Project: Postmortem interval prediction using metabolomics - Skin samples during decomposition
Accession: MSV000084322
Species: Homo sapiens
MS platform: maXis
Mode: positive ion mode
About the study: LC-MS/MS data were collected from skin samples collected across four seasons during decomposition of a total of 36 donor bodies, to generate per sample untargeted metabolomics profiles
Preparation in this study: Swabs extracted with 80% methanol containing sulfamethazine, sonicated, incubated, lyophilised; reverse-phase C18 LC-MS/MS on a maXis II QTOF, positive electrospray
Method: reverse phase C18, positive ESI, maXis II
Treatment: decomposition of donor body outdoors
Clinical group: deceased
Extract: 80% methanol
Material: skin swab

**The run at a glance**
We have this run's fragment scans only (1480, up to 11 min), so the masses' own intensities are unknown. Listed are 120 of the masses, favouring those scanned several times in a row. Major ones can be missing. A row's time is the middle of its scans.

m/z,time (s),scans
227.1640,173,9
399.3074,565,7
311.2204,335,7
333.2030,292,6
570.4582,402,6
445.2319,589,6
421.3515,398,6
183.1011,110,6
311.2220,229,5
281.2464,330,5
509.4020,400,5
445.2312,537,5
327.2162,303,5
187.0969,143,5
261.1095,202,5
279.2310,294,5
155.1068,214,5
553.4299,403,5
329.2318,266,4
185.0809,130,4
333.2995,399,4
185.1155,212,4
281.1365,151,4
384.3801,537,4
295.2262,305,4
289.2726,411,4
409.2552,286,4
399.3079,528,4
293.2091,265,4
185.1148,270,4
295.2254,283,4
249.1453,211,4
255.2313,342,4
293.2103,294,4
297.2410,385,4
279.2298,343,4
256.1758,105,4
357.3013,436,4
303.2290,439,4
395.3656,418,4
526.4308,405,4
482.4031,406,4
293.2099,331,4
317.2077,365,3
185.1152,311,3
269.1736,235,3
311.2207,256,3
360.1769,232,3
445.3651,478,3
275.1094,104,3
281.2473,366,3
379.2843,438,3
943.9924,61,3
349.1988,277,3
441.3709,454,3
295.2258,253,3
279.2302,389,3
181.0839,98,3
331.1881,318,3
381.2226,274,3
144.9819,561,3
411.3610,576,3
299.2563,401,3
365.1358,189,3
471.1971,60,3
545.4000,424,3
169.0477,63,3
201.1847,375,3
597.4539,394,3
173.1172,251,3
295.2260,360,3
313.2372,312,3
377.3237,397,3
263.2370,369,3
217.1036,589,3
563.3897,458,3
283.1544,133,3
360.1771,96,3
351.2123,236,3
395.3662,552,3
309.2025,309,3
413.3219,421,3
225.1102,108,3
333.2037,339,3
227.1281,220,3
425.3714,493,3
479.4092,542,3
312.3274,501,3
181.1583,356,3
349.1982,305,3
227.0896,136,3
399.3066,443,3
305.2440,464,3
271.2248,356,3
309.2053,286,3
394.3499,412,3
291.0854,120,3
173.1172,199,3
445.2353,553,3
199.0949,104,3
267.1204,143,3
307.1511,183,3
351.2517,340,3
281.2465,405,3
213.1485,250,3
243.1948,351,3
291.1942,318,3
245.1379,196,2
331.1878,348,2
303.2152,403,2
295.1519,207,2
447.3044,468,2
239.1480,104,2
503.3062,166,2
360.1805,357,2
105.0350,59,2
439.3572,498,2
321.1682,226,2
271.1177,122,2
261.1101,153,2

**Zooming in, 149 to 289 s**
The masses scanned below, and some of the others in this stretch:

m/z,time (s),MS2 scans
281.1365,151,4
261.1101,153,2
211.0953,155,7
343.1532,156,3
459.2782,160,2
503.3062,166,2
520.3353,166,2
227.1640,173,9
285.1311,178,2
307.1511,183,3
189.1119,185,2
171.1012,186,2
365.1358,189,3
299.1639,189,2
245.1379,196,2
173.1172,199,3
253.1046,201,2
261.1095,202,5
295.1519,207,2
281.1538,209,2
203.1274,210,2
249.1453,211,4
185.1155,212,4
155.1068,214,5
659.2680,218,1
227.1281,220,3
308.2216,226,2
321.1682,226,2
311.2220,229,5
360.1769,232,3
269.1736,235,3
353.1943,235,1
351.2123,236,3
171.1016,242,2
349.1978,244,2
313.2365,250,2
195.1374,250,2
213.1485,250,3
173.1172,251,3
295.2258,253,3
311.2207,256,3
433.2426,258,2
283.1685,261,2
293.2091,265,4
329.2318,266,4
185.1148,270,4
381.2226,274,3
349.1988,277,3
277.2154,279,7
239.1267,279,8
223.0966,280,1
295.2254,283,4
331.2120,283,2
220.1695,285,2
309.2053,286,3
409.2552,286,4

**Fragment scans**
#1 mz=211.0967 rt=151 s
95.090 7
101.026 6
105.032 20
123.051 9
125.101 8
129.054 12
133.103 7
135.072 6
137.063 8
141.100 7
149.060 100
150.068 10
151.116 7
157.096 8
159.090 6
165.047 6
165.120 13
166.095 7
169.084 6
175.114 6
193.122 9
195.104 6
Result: C11H15O4+; most likely C11H14O4 as [M+H]+. No structure assigned.
Peak formulas, by exact mass: 129.054 = C6H9O3+ (C5H6O lost) | 149.060 = C9H9O2+ (C2H6O2 lost) | 169.084 = C9H13O3+ (C2H2O lost)
Ranked candidates for C11H14O4 [M+H]+: 2-(2-Hydroxyethoxy)ethyl benzoate, O=C(OCCOCCO)c1ccccc1 (0.20) | none of these (0.80)

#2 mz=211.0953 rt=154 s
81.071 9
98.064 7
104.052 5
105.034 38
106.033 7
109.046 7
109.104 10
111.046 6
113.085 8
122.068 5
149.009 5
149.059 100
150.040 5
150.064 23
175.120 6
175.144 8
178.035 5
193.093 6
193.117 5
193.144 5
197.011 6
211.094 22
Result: Likely 2-(2-Hydroxyethoxy)ethyl benzoate, O=C(OCCOCCO)c1ccccc1 (C11H14O4, [M+H]+). Class: Benzene and substituted derivatives. This scan alone may not settle the call.
Peak formulas, by exact mass: 81.071 = C6H9+ | 105.034 = C7H5O+ benzoyl | 111.046 = C6H7O2+ | 149.059 = C9H9O2+ (piece *CCOC(=O)c1ccccc1)
Ranked candidates for C11H14O4 [M+H]+: 2-(2-Hydroxyethoxy)ethyl benzoate, O=C(OCCOCCO)c1ccccc1 (0.76) | none of these (0.24)

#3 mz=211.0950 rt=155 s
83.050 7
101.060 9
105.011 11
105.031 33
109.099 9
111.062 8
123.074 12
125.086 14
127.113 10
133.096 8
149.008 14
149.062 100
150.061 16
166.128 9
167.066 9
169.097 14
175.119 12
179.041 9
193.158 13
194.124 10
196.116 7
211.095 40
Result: Ion formula probably C11H15O4+.

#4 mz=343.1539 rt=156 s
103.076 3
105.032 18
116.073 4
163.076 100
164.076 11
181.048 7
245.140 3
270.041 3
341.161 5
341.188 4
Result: Likely Di(propylene glycol) dibenzoate, CC(COCC(C)OC(=O)c1ccccc1)OC(=O)c1ccccc1 (C20H22O5, [M+H]+). This scan alone may not settle the call.
Peak formulas, by exact mass: 105.032 = C7H5O+ benzoyl | 163.076 = C10H11O2+ (piece *CC(C)OC(=O)c1ccccc1) | 181.048 = C9H9O4+
Ranked candidates for C20H22O5 [M+H]+: Di(propylene glycol) dibenzoate, CC(COCC(C)OC(=O)c1ccccc1)OC(=O)c1ccccc1 (0.77) | 2-(2-benzoyloxypropoxy)propyl benzoate, CC(COC(=O)c1ccccc1)OCC(C)OC(=O)c1ccccc1 (0.05) | none of these (0.18)

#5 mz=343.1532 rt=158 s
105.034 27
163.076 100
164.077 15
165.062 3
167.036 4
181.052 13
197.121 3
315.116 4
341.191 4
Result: Likely Di(propylene glycol) dibenzoate, CC(COCC(C)OC(=O)c1ccccc1)OC(=O)c1ccccc1 (C20H22O5, [M+H]+). This scan alone may not settle the call.
Peak formulas, by exact mass: 105.034 = C7H5O+ benzoyl | 163.076 = C10H11O2+ (piece *CC(C)OC(=O)c1ccccc1)
Ranked candidates for C20H22O5 [M+H]+: Di(propylene glycol) dibenzoate, CC(COCC(C)OC(=O)c1ccccc1)OC(=O)c1ccccc1 (0.74) | 2-(2-benzoyloxypropoxy)propyl benzoate, CC(COC(=O)c1ccccc1)OCC(C)OC(=O)c1ccccc1 (0.04) | none of these (0.22)

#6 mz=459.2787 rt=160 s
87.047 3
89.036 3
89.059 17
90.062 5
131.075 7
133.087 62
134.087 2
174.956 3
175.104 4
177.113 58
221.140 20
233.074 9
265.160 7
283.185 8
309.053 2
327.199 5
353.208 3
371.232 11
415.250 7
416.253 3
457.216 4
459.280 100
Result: C20H42O11, seen as [M+H]+; assigned to decaethylene glycol, OCCOCCOCCOCCOCCOCCOCCOCCOCCOCCO. Class: Organooxygen compounds.
Peak formulas, by exact mass: 89.059 = C4H9O2+ (piece *CCOCCO) | 133.087 = C6H13O3+ (piece *CCOCCOCCO) | 177.113 = C8H17O4+ (piece *CCOCCOCCOCCO) | 221.140 = C10H21O5+ (piece *CCOCCOCCOCCOCCO) | 327.199 = C14H31O8+ (piece *OCCOCCOCCOCCOCCOCCOCCO) | 371.232 = C16H35O9+ (piece *OCCOCCOCCOCCOCCOCCOCCOCCO) | 415.250 = C18H39O10+ (C2H4O lost) | 459.280 = C20H43O11+ precursor
Ranked candidates for C20H42O11 [M+H]+: decaethylene glycol, OCCOCCOCCOCCOCCOCCOCCOCCOCCOCCO (0.91) | none of these (0.09)

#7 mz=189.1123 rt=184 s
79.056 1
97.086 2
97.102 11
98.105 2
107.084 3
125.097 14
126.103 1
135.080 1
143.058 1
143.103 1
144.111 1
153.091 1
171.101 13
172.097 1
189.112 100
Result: [M+H]+, C9H16O4, O=C(O)CCCCCCCC(=O)O, Azelaic acid [level 2] Shorthand FA 9:1;O2. Compound class: Lipids and lipid-like molecules / Fatty Acyls.
Peak formulas, by exact mass: 97.102 = C7H13+ (C2H4O4 lost) | 107.084 = C8H11+ | 125.097 = C8H13O+ (CH2O2 + H2O lost) | 135.080 = C9H11O+ (3 H2O lost) | 153.091 = C9H13O2+ (2 H2O lost) | 171.101 = C9H15O3+ (H2O lost) | 189.112 = C9H17O4+ precursor

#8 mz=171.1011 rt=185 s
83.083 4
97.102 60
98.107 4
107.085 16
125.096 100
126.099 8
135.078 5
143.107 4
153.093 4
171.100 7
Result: Appears at about the same time as scan 7, and together they fit one molecule, C9H16O4, as [M+H]+ there and [M+H-H2O]+ here. So this ion is probably C9H15O3+.
Peak formulas, by exact mass: 97.102 = C7H13+ (C2H2O3 lost) | 107.085 = C8H11+ (CH2O2 + H2O lost) | 125.096 = C8H13O+ (CH2O2 lost) | 143.107 = C8H15O2+ (CO lost) | 171.100 = C9H15O3+ precursor

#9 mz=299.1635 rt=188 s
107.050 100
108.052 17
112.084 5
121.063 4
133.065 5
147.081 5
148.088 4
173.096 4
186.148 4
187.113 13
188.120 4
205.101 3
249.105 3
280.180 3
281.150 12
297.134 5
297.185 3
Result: The ion is C19H23O3+.
Peak formulas, by exact mass: 107.050 = C7H7O+ | 121.063 = C8H9O+ | 133.065 = C9H9O+ | 147.081 = C10H11O+ | 187.113 = C13H15O+
Ranked candidates for C19H22O3 [M+H]+: 1,7-bis(4-hydroxyphenyl)-(6E)-6-hepten-3-ol, Oc1ccc(C=CCCC(O)CCc2ccc(O)cc2)cc1 (0.15) | Oc1ccc(CCC2CCCC(c3ccc(O)cc3)O2)cc1 (0.09) | none of these (0.76)

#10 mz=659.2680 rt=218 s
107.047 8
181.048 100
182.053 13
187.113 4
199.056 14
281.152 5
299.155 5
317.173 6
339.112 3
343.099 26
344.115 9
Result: The ion is C34H43O13+.
Peak formulas, by exact mass: 181.048 = C9H9O4+ | 281.152 = C19H21O2+ | 317.173 = C19H25O4+

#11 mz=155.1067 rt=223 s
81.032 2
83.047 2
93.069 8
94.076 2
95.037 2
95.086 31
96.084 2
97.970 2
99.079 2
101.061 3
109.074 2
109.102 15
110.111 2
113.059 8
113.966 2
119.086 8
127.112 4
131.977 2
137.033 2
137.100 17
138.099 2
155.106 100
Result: C9H15O2+; most likely C9H14O2 as [M+H]+. No structure assigned.
Peak formulas, by exact mass: 81.032 = C5H5O+ (C4H10O lost) | 93.069 = C7H9+ (C2H6O2 lost) | 95.086 = C7H11+ (C2H4O2 lost) | 99.079 = C6H11O+ (C3H4O lost) | 101.061 = C5H9O2+ (C4H6 lost) | 109.102 = C8H13+ (CH2O2 lost) | 113.059 = C6H9O2+ (C3H6 lost) | 119.086 = C9H11+ (2 H2O lost) | 127.112 = C8H15O+ (CO lost) | 155.106 = C9H15O2+ precursor
Ranked candidates for C9H14O2 [M+H]+: Octahydrocoumarin, trans-(-)-, O=C1CCC2CCCCC2O1 (0.33) | 5-pent-1-enyloxolan-2-one, CCCC=CC1CCC(=O)O1 (0.18) | 5-(3-methylbut-1-enyl)oxolan-2-one, CC(C)C=CC1CCC(=O)O1 (0.05) | 5-(2,2-dimethylcyclopropyl)oxolan-2-one, CC1(C)CC1C1CCC(=O)O1 (0.03) | none of these (0.41)

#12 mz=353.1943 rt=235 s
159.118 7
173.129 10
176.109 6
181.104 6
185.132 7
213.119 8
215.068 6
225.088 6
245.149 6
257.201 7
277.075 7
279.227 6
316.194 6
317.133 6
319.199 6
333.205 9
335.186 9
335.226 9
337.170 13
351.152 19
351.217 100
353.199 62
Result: Ion formula probably C19H29O6+. This spectrum alone may not be enough to confirm it. Much of the strong signal is not assigned to this ion.

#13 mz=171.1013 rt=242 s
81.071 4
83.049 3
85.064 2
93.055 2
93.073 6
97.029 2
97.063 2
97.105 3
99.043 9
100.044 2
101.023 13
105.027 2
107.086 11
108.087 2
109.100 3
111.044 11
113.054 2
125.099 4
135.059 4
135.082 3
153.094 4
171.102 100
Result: C9H15O3+; most likely C9H14O3 as [M+H]+. No structure assigned.
Peak formulas, by exact mass: 81.071 = C6H9+ (C3H6O3 lost) | 83.049 = C5H7O+ (C4H8O2 lost) | 85.064 = C5H9O+ (C4H6O2 lost) | 93.055 = C3H9O3+ (C6H6 lost) | 97.029 = C5H5O2+ (C4H10O lost) | 97.063 = C6H9O+ (C3H6O2 lost) | 99.043 = C5H7O2+ (C4H8O lost) | 101.023 = C4H5O3+ (C5H10 lost) | 107.086 = C8H11+ (CH2O2 + H2O lost) | 109.100 = C8H13+ (CH2O3 lost) | 111.044 = C6H7O2+ (C3H8O lost) | 135.082 = C9H11O+ (2 H2O lost) | 171.102 = C9H15O3+ precursor

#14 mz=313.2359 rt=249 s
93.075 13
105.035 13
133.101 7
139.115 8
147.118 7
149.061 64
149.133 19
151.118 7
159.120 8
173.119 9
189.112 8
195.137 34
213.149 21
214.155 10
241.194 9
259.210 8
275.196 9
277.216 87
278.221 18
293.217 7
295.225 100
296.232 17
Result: The ion is C18H33O4+.
Peak formulas, by exact mass: 105.035 = C7H5O+ | 133.101 = C10H13+ | 147.118 = C11H15+ | 149.061 = C9H9O2+ | 149.133 = C11H17+ | 173.119 = C9H17O3+ | 189.112 = C9H17O4+ | 195.137 = C12H19O2+ | 213.149 = C12H21O3+ | 241.194 = C18H25+ | 277.216 = C18H29O2+ (2 H2O lost) | 295.225 = C18H31O3+ (H2O lost)

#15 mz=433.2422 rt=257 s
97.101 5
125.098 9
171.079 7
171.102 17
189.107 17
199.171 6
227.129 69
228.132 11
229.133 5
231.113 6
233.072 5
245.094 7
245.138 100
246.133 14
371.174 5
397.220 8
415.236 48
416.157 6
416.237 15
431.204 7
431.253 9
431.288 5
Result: Ion formula probably C21H37O9+.
Peak formulas, by exact mass: 97.101 = C7H13+ | 125.098 = C8H13O+ | 171.079 = C12H11O+ | 171.102 = C9H15O3+ | 199.171 = C12H23O2+ | 227.129 = C12H19O4+ | 245.138 = C12H21O5+ | 371.174 = C18H27O8+ | 397.220 = C21H33O7+ (2 H2O lost) | 415.236 = C21H35O8+ (H2O lost)

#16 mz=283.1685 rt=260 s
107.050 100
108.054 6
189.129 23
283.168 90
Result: The ion is C19H23O2+.
Peak formulas, by exact mass: 107.050 = C7H7O+ | 189.129 = C13H17O+ (C6H6O lost) | 283.168 = C19H23O2+ precursor
Ranked candidates for C19H24O3 [M+H-H2O]+: Centrolobol, Oc1ccc(CCCCC(O)CCc2ccc(O)cc2)cc1 (0.10) | none of these (0.90)

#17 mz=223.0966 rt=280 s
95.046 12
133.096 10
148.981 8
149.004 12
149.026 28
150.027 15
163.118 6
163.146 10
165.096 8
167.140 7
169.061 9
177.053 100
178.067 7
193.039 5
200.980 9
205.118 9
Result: The ion is C12H15O4+.
Peak formulas, by exact mass: 177.053 = C10H9O3+ (C2H6O lost)
Ranked candidates for C12H14O4 [M+H]+: Diethyl phthalate, CCOC(=O)c1ccccc1C(=O)OCC (0.39) | ethyl 3-(2,4-dihydroxy-3-methylphenyl)prop-2-enoate, CCOC(=O)C=Cc1ccc(O)c(C)c1O (0.08) | none of these (0.53)

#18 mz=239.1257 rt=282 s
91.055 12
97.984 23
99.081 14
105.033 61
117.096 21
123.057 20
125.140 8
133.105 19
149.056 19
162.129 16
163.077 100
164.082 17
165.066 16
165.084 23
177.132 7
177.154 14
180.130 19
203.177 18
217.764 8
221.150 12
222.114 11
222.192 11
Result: The ion is C13H19O4+. This scan alone may not settle the call.

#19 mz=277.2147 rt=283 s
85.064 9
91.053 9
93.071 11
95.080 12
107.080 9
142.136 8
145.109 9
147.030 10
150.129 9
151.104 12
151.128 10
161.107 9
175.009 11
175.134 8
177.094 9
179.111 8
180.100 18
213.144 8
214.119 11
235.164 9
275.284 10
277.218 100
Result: Ion formula probably C18H29O2+. This scan alone may not settle the call.

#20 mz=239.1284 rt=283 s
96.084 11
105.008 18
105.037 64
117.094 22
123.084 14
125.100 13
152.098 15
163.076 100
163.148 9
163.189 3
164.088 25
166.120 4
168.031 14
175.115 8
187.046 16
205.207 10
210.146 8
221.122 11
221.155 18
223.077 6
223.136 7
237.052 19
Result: Ion formula probably C13H19O4+. This scan alone may not settle the call. Much of the strong signal is not assigned to this ion.

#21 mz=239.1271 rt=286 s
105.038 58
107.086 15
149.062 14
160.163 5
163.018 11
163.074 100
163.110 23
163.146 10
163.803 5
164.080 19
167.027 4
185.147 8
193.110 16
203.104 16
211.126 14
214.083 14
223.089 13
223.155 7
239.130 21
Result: The ion is C13H19O4+. This scan alone may not settle the call.

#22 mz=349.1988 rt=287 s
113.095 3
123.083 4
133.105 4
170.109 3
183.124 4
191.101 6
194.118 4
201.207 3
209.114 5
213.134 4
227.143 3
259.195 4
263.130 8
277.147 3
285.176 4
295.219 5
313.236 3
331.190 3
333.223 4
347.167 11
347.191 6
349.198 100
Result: The ion is C18H30NaO5+. Another ion of the same compound would help confirm this.

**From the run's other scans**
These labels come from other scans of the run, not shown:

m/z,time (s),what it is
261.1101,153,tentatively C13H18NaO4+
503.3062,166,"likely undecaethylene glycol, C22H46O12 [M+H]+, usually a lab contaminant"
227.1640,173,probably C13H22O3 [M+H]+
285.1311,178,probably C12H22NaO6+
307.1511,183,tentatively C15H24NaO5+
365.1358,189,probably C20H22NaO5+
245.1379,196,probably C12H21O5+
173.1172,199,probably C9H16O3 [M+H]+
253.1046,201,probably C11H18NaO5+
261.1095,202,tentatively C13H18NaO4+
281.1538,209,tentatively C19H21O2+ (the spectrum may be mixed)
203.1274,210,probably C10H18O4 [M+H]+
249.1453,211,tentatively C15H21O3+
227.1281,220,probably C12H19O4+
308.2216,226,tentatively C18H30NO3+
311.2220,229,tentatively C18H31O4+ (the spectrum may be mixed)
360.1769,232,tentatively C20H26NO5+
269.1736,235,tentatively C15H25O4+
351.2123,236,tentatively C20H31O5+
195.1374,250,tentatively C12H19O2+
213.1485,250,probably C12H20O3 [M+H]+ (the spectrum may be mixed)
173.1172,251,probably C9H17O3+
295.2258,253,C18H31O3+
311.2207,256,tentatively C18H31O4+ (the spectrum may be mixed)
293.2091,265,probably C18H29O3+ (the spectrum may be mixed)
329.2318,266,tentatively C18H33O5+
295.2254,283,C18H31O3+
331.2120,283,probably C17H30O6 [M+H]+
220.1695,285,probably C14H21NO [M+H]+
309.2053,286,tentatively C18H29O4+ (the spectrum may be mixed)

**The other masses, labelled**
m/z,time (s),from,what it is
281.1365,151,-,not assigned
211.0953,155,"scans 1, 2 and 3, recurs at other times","likely 2-(2-Hydroxyethoxy)ethyl benzoate, C11H14O4 [M+H]+, usually a lab contaminant (perhaps background, or a peak's tail)"
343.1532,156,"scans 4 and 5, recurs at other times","likely Di(propylene glycol) dibenzoate, C20H22O5 [M+H]+, usually a lab contaminant (perhaps background, or a peak's tail)"
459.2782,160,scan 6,"decaethylene glycol, C20H42O11 [M+H]+, usually a lab contaminant"
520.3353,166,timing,"probably [M+NH4]+ of the molecule that gives 503.3062 (likely undecaethylene glycol), usually a lab contaminant"
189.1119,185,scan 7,"putatively Azelaic acid, C9H16O4 [M+H]+"
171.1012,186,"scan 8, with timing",probably [M+H-H2O]+ of the molecule that gives 189.1119 (putatively Azelaic acid)
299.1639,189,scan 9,C19H23O3+
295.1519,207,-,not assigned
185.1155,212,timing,probably [M+H-H2O]+ of the molecule that gives 203.1274 (C10H18O4)
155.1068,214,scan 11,probably C9H14O2 [M+H]+
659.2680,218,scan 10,C34H43O13+
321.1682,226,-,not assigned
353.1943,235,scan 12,tentatively C19H29O6+ (the spectrum may be mixed)
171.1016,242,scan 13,probably C9H14O3 [M+H]+
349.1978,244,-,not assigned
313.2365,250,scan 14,C18H33O4+
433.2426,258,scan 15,tentatively C21H37O9+
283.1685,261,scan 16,C19H23O2+
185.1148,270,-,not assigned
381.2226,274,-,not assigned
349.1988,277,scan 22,probably C18H30NaO5+
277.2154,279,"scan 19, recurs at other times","tentatively C18H29O2+ (perhaps background, or a peak's tail)"
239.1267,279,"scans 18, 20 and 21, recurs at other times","probably C13H19O4+ (perhaps background, or a peak's tail)"
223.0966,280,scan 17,C12H15O4+
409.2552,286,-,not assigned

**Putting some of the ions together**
- At 166 s, 2 masses probably come from one molecule, likely undecaethylene glycol (C22H46O12), usually a lab contaminant: 503.3062 [M+H]+ and 520.3353 [M+NH4]+.
- At 185 s, 2 masses probably come from one molecule, putatively Azelaic acid (C9H16O4): 189.1119 [M+H]+ and 171.1012 [M+H-H2O]+.
- At 210 s, 2 masses probably come from one molecule, C10H18O4: 203.1274 [M+H]+ and 185.1155 [M+H-H2O]+.